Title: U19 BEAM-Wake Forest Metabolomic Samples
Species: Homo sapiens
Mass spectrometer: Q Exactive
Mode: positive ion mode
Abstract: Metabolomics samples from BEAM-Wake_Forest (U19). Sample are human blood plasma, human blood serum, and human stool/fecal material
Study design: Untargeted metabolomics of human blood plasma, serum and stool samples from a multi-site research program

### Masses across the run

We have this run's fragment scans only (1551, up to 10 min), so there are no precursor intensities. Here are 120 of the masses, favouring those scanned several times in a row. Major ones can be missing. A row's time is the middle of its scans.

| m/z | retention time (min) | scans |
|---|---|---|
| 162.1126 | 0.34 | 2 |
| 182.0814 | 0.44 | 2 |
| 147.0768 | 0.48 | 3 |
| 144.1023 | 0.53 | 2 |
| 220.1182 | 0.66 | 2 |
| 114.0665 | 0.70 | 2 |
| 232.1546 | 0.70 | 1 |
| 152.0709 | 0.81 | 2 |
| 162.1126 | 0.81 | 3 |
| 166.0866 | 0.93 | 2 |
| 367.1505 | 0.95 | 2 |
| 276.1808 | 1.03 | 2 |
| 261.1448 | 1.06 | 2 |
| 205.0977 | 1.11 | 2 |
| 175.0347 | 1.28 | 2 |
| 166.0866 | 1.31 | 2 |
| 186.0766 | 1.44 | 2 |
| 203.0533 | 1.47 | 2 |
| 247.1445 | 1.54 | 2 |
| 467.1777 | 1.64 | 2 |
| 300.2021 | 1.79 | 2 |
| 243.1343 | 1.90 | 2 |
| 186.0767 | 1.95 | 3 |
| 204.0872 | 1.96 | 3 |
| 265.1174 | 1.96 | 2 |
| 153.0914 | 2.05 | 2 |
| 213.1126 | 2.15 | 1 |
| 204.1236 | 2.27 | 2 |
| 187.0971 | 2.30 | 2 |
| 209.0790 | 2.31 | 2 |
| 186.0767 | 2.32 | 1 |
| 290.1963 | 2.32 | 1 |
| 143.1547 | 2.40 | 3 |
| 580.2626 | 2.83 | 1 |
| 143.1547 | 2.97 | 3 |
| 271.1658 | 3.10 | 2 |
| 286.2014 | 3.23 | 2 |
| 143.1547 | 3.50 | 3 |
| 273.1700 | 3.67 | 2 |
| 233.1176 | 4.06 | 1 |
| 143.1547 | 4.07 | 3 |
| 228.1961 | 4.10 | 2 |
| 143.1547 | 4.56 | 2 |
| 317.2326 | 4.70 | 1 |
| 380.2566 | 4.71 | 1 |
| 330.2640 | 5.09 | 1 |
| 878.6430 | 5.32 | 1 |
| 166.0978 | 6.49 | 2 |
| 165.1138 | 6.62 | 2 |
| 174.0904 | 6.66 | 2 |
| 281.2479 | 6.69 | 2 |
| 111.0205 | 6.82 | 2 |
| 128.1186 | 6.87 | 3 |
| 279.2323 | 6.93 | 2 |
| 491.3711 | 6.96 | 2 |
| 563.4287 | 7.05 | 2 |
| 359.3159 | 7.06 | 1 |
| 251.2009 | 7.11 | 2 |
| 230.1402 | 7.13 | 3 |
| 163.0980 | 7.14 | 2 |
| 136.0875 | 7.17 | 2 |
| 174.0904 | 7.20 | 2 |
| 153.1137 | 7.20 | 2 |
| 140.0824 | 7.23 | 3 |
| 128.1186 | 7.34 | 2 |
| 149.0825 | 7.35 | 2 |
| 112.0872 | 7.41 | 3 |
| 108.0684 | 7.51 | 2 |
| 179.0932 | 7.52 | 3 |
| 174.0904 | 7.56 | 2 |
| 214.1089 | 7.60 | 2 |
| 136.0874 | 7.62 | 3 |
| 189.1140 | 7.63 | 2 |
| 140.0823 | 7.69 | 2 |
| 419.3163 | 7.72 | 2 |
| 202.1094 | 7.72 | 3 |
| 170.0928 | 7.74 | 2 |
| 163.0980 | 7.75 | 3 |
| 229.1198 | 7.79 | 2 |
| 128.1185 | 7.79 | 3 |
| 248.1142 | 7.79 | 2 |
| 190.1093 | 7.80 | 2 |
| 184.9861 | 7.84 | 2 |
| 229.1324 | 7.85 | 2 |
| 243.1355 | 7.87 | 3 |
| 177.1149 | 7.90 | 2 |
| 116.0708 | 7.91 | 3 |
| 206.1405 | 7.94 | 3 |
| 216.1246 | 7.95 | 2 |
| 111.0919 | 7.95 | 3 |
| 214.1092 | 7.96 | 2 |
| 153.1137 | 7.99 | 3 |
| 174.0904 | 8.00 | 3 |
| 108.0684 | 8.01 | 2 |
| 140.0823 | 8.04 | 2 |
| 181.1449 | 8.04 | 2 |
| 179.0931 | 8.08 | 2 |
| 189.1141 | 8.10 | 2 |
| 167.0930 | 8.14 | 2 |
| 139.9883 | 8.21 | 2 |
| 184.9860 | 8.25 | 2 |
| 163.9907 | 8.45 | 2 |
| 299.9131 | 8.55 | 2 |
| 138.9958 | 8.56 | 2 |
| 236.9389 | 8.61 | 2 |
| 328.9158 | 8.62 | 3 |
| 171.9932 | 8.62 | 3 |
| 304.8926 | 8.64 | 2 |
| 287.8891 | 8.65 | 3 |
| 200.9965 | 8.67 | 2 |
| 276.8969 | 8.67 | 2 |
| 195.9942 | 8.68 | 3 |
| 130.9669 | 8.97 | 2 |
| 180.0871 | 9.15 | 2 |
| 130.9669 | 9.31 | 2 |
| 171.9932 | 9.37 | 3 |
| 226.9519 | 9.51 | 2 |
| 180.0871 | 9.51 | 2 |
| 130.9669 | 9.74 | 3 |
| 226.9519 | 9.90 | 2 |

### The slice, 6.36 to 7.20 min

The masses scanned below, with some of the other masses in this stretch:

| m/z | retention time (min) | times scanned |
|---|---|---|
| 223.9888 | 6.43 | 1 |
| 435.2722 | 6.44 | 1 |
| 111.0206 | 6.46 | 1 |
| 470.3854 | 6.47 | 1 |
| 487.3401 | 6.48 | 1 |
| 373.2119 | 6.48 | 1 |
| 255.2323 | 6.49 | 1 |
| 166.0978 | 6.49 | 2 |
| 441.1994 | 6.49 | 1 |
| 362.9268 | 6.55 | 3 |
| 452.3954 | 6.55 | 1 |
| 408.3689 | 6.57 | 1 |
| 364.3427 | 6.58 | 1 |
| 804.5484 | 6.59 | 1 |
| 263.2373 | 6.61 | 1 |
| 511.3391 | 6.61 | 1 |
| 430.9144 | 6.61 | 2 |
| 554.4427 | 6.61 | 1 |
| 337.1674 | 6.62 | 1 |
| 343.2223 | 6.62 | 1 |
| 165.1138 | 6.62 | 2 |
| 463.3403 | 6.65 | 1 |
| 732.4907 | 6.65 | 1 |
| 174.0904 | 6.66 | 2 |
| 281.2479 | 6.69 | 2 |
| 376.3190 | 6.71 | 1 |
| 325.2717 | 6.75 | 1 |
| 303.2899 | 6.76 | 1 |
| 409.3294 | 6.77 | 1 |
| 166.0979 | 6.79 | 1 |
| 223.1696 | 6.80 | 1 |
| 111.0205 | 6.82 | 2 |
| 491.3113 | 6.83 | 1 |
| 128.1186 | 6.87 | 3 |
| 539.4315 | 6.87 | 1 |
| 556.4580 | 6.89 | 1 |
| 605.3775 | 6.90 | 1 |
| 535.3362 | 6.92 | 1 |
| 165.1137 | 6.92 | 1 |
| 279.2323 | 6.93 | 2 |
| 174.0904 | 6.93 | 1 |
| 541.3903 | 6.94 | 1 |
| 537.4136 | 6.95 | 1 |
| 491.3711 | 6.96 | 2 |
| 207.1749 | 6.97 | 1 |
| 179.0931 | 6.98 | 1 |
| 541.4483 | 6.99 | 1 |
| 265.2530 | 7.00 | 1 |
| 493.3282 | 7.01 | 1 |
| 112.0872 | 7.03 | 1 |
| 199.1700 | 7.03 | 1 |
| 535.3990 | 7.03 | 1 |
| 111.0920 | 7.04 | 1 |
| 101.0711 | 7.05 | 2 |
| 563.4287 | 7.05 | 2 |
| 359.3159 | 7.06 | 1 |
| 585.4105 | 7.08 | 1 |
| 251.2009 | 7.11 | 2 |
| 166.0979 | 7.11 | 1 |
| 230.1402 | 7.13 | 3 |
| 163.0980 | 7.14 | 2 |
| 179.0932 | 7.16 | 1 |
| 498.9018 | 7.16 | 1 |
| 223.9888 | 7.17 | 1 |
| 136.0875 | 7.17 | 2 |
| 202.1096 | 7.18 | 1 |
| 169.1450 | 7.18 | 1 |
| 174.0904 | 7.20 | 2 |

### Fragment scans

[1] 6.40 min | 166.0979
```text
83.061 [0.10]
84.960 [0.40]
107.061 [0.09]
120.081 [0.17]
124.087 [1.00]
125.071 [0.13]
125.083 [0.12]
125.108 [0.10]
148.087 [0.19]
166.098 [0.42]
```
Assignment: Ion C8H12N3O+, likely [M+H]+ of C8H11N3O; structure open.
Peak formulas, by exact mass:
  166.098 = precursor
  148.087 = C8H10N3+ loss of H2O
  125.071 = C6H9N2O+ loss of C2H3N
  124.087 = C6H10N3+ loss of C2H2O
  107.061 = C6H7N2+ loss of C2H5NO
  83.061 = C4H7N2+ loss of C4H5NO
Chance of each structure for C8H11N3O [M+H]+:
  N-(2,4-diaminophenyl)acetamide, CC(=O)Nc1ccc(N)cc1N, p=0.08
  CC(=O)Nc1cnc(C)nc1C (in silico), p=0.05
  N-(2,5-dimethylpyrimidin-4-yl)acetamide, CC(=O)Nc1nc(C)ncc1C (in silico), p=0.03
  other, p=0.84

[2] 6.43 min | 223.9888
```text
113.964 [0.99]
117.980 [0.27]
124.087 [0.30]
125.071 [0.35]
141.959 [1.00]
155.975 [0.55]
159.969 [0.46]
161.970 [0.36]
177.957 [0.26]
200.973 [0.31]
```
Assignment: Likely inorganic or metal-containing ion.

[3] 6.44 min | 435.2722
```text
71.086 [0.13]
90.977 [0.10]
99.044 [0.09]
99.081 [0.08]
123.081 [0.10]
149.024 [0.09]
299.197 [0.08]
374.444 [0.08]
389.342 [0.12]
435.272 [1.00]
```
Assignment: Composition C23H40NaO6+; not identified further. Another ion of the same compound would help confirm this.

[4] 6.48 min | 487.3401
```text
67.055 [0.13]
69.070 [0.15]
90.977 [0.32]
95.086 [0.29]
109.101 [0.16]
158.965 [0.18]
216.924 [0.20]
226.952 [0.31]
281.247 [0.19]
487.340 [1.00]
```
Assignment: Ion formula probably C25H52KO6+. Another ion of the same compound would help confirm this.

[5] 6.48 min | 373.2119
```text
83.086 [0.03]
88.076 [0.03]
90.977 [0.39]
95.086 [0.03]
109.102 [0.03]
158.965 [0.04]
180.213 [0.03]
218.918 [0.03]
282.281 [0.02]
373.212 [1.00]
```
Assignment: Fragments with one fitting formula: 109.102 C8H13+, 95.086 C7H11+, 88.076 C4H10NO+, 83.086 C6H11+.

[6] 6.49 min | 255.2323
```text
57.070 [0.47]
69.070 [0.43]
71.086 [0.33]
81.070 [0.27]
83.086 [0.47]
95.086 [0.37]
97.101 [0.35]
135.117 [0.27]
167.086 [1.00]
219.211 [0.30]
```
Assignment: Composition C16H31O2+; not identified further.
Peak formulas, by exact mass:
  219.211 = C16H27+ loss of 2 H2O
  135.117 = C10H15+
  97.101 = C7H13+
  95.086 = C7H11+
  83.086 = C6H11+
  81.070 = C6H9+
  71.086 = C5H11+
  69.070 = C5H9+
  57.070 = C4H9+

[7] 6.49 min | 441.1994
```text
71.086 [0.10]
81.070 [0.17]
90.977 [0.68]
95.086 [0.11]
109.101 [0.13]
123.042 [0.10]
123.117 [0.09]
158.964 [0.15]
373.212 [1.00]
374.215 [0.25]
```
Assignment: Fragments with one fitting formula: 123.117 C9H15+, 109.101 C8H13+, 95.086 C7H11+, 81.070 C6H9+, 71.086 C5H11+.

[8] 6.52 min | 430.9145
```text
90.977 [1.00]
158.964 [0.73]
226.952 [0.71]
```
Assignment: Likely salt cluster ion.

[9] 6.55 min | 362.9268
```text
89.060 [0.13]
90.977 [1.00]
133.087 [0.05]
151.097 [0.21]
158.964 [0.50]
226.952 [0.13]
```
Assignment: Likely salt cluster ion.

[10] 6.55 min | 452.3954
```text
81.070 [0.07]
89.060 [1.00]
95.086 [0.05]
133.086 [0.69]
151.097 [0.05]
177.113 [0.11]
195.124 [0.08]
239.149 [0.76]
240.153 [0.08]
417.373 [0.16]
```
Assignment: [M+NH4]+ of C24H50O6; probably CCCCCCCCCCCCCCOCCOCCOCCOCCOCCO or a near isomer. Likely class: Organooxygen compounds.
Peak formulas, by exact mass:
  239.149 = C10H23O6+
  195.124 = C8H19O5+
  151.097 = C6H15O4+
  95.086 = C7H11+
  81.070 = C6H9+

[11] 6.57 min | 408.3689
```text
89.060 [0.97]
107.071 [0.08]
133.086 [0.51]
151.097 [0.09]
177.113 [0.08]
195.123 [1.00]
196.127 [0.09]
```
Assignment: [M+NH4]+ of C22H46O5; a weak lead is 2-[2-[2-(2-tetradecoxyethoxy)ethoxy]ethoxy]ethanol, CCCCCCCCCCCCCCOCCOCCOCCOCCO or something close to it. Likely class: Organooxygen compounds.
Peak formulas, by exact mass:
  195.123 = C8H19O5+
  151.097 = C6H15O4+
  107.071 = C4H11O3+

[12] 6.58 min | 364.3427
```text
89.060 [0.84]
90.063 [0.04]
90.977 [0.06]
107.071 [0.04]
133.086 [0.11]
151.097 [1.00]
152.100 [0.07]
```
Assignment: [M+NH4]+ of C20H42O4; a weak lead is 2-[2-(2-tetradecoxyethoxy)ethoxy]ethanol, CCCCCCCCCCCCCCOCCOCCOCCO or something close to it. Likely class: Organooxygen compounds.
Peak formulas, by exact mass:
  151.097 = C6H15O4+
  107.071 = C4H11O3+

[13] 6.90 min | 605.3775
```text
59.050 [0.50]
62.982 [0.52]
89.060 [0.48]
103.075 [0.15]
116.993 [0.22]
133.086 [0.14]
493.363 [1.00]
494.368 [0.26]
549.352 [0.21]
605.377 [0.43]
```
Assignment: Fragments with one fitting formula: 133.086 C6H13O3+, 103.075 C5H11O2+, 89.060 C4H9O2+, 59.050 C3H7O+. Possible markers: 89.060 (polyethylene glycol unit).

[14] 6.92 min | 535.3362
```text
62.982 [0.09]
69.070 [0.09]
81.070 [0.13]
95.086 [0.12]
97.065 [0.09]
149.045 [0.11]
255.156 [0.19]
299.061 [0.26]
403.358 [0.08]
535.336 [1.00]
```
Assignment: Ion formula probably C27H48N2NaO7+. Another ion of the same compound would help confirm this.
Peak formulas, by exact mass:
  535.336 = precursor
  149.045 = C5H9O5+
  97.065 = C6H9O+
  95.086 = C7H11+
  81.070 = C6H9+
  69.070 = C5H9+

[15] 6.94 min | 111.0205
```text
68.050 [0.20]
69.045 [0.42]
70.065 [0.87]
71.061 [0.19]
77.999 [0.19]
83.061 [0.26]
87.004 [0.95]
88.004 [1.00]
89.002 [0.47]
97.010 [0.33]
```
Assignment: No annotation.

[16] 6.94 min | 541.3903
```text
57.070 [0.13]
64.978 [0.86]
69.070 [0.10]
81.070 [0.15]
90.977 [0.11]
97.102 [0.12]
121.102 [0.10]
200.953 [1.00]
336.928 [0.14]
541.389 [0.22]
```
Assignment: Fragments with one fitting formula: 121.102 C9H13+, 97.102 C7H13+, 81.070 C6H9+, 69.070 C5H9+, 57.070 C4H9+.

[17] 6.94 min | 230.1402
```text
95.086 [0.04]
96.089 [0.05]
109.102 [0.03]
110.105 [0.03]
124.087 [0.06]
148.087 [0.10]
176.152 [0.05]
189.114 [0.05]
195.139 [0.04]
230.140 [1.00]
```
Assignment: Ion formula probably C12H16N5+. A better scan would help confirm this.
Peak formulas, by exact mass:
  230.140 = precursor
  189.114 = C10H13N4+ loss of C2H3N
  148.087 = C8H10N3+ loss of C4H6N2
  124.087 = C6H10N3+
  109.102 = C8H13+
  95.086 = C7H11+

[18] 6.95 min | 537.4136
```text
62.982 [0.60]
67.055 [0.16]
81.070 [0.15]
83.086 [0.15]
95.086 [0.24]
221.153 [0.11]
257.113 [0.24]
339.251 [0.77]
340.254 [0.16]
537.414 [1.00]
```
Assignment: Fragments with one fitting formula: 95.086 C7H11+, 83.086 C6H11+, 81.070 C6H9+, 67.055 C5H7+.

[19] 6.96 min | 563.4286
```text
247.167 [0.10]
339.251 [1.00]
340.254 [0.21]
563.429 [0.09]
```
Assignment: Ion formula probably C32H60NaO6+.
Peak formulas, by exact mass:
  563.429 = precursor
  339.251 = C18H36NaO4+
  247.167 = C14H24NaO2+

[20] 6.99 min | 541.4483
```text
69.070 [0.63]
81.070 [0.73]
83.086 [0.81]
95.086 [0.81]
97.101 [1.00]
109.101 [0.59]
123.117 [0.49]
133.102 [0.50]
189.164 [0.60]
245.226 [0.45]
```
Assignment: Ion formula probably C32H61O6+. Another ion of the same compound would help confirm this.
Peak formulas, by exact mass:
  245.226 = C18H29+
  189.164 = C14H21+
  133.102 = C10H13+
  123.117 = C9H15+
  109.101 = C8H13+
  97.101 = C7H13+
  95.086 = C7H11+
  83.086 = C6H11+
  81.070 = C6H9+
  69.070 = C5H9+

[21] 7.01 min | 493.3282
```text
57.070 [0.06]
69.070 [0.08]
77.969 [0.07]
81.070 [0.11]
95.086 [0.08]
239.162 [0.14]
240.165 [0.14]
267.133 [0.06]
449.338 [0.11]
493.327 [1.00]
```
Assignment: Losses from the precursor: CO2 to 449.338. Fragments with one fitting formula: 95.086 C7H11+, 81.070 C6H9+, 69.070 C5H9+, 57.070 C4H9+.

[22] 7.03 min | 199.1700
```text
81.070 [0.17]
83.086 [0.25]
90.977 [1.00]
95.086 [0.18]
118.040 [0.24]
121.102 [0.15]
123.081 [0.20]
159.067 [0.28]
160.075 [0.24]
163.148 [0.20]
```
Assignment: Composition C12H23O2+; not identified further. Much of the strong signal is not assigned to this ion.

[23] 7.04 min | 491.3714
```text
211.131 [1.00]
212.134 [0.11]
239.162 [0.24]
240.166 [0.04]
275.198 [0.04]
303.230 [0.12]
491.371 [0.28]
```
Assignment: Ion C28H52NaO5+, likely [M+Na]+ of C28H52O5; structure open. Another ion of the same compound would help confirm this.
Peak formulas, by exact mass:
  491.371 = precursor
  303.230 = C18H32NaO2+
  275.198 = C16H28NaO2+
  239.162 = C12H24NaO3+
  211.131 = C10H20NaO3+

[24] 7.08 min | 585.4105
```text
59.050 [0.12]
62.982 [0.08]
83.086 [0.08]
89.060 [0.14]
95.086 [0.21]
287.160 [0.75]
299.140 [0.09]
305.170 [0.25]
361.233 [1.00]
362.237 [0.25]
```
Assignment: Ion formula probably C31H57N2O8+. A better scan would help confirm this.

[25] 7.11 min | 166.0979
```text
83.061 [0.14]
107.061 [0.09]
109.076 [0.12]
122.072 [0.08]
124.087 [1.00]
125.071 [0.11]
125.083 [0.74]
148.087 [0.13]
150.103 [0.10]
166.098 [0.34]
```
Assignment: Ion C8H12N3O+, likely [M+H]+ of C8H11N3O; structure open.
Peak formulas, by exact mass:
  166.098 = precursor
  148.087 = C8H10N3+ loss of H2O
  125.071 = C6H9N2O+ loss of C2H3N
  124.087 = C6H10N3+ loss of C2H2O
  122.072 = C6H8N3+ loss of C2H4O
  109.076 = C6H9N2+ loss of C2H3NO
  107.061 = C6H7N2+ loss of C2H5NO
  83.061 = C4H7N2+ loss of C4H5NO
Chance of each structure for C8H11N3O [M+H]+:
  N-(2,5-dimethylpyrimidin-4-yl)acetamide, CC(=O)Nc1nc(C)ncc1C (in silico), p=0.09
  CC(=O)Nc1cnc(C)nc1C (in silico), p=0.04
  CC(=O)Nc1nc(C)cnc1C (in silico), p=0.04
  other, p=0.83

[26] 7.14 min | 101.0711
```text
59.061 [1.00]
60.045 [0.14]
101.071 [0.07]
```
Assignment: Ion C4H9N2O+, likely [M+H]+ of C4H8N2O; structure open.
Peak formulas, by exact mass:
  101.071 = precursor
  60.045 = C2H6NO+ loss of C2H3N
  59.061 = C2H7N2+ loss of C2H2O
Chance of each structure for C4H8N2O [M+H]+:
  N-(1-aminoethenyl)acetamide, C=C(N)NC(C)=O, p=0.19
  N-(methyliminomethyl)acetamide, CN=CNC(C)=O, p=0.07
  other, p=0.74

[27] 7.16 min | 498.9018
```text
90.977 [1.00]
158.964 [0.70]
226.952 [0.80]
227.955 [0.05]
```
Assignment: Likely salt cluster ion.

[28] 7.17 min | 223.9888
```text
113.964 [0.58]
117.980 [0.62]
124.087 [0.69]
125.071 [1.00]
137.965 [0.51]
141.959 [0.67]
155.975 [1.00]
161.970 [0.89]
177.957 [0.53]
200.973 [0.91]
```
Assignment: Likely inorganic or metal-containing ion.

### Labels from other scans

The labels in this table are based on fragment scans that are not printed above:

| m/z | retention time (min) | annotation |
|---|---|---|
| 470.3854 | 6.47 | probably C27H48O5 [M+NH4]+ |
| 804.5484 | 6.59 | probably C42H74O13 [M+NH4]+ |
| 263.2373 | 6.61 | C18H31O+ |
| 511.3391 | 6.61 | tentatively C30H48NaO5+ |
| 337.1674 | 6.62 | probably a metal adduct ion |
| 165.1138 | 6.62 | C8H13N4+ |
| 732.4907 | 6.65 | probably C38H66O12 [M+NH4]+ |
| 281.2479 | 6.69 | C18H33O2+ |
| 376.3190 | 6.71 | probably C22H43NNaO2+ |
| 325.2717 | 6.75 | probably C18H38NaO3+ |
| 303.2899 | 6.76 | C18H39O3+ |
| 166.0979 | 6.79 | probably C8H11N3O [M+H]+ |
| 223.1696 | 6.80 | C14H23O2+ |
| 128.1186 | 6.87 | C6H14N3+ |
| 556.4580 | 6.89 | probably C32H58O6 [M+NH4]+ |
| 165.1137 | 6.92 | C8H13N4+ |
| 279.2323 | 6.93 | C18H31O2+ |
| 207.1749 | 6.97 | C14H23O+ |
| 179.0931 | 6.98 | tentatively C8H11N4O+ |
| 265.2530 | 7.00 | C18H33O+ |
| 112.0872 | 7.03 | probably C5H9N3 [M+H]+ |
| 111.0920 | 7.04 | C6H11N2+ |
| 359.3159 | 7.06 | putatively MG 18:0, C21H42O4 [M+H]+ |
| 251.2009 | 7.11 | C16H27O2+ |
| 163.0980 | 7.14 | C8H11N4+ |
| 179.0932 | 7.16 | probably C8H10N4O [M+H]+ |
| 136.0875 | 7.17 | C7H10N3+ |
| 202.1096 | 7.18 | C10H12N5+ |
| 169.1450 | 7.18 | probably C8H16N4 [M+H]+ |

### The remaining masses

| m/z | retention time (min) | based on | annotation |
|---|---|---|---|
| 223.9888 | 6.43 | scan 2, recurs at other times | probably an inorganic or metal-containing ion (perhaps background, or a peak's tail) |
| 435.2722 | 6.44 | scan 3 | probably C23H40NaO6+ |
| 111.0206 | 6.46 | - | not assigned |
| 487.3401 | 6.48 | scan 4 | tentatively C25H52KO6+ |
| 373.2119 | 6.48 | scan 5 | not assigned |
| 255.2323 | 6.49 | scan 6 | C16H31O2+ |
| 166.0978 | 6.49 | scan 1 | probably C8H11N3O [M+H]+ |
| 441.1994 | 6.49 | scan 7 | not assigned |
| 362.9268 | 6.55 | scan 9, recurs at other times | probably a salt cluster ion (perhaps background, or a peak's tail) |
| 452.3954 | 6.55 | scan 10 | likely CCCCCCCCCCCCCCOCCOCCOCCOCCOCCO or an isomer, C24H50O6 [M+NH4]+, usually a lab contaminant |
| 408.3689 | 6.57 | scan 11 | tentatively 2-[2-[2-(2-tetradecoxyethoxy)ethoxy]ethoxy]ethanol or an isomer, C22H46O5 [M+NH4]+, usually a lab contaminant |
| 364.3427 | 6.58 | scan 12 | tentatively 2-[2-(2-tetradecoxyethoxy)ethoxy]ethanol or an isomer, C20H42O4 [M+NH4]+, usually a lab contaminant |
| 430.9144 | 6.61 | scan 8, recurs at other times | probably a salt cluster ion (perhaps background, or a peak's tail) |
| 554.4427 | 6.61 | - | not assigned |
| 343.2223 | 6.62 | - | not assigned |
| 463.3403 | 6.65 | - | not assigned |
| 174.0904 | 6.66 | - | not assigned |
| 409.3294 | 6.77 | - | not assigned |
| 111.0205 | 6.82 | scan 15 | not assigned |
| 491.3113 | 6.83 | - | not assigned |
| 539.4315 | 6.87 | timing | probably [M+H]+ of the molecule that gives 556.4580 (C32H58O6) |
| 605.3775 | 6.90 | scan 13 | not assigned |
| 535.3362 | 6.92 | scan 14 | tentatively C27H48N2NaO7+ |
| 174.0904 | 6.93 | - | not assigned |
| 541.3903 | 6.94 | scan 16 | not assigned |
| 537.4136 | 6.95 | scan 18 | not assigned |
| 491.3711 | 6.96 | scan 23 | probably C28H52O5 [M+Na]+ |
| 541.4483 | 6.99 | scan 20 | tentatively C32H61O6+ |
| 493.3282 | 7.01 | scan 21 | not assigned |
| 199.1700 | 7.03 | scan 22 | probably C12H23O2+ (the spectrum may be mixed) |
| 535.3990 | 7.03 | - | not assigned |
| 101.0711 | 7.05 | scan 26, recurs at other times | probably C4H8N2O [M+H]+ (perhaps background, or a peak's tail) |
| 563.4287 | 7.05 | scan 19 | tentatively C32H60NaO6+ |
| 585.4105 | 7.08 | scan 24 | tentatively C31H57N2O8+ |
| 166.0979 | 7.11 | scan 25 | probably C8H11N3O [M+H]+ |
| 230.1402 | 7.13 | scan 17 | tentatively C12H16N5+ |
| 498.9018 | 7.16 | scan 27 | probably a salt cluster ion |
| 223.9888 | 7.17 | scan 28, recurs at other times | probably an inorganic or metal-containing ion (perhaps background, or a peak's tail) |
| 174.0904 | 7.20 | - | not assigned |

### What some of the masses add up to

- At 6.89 min, 2 masses probably come from one molecule, C32H58O6: 556.4580 [M+NH4]+ and 539.4315 [M+H]+.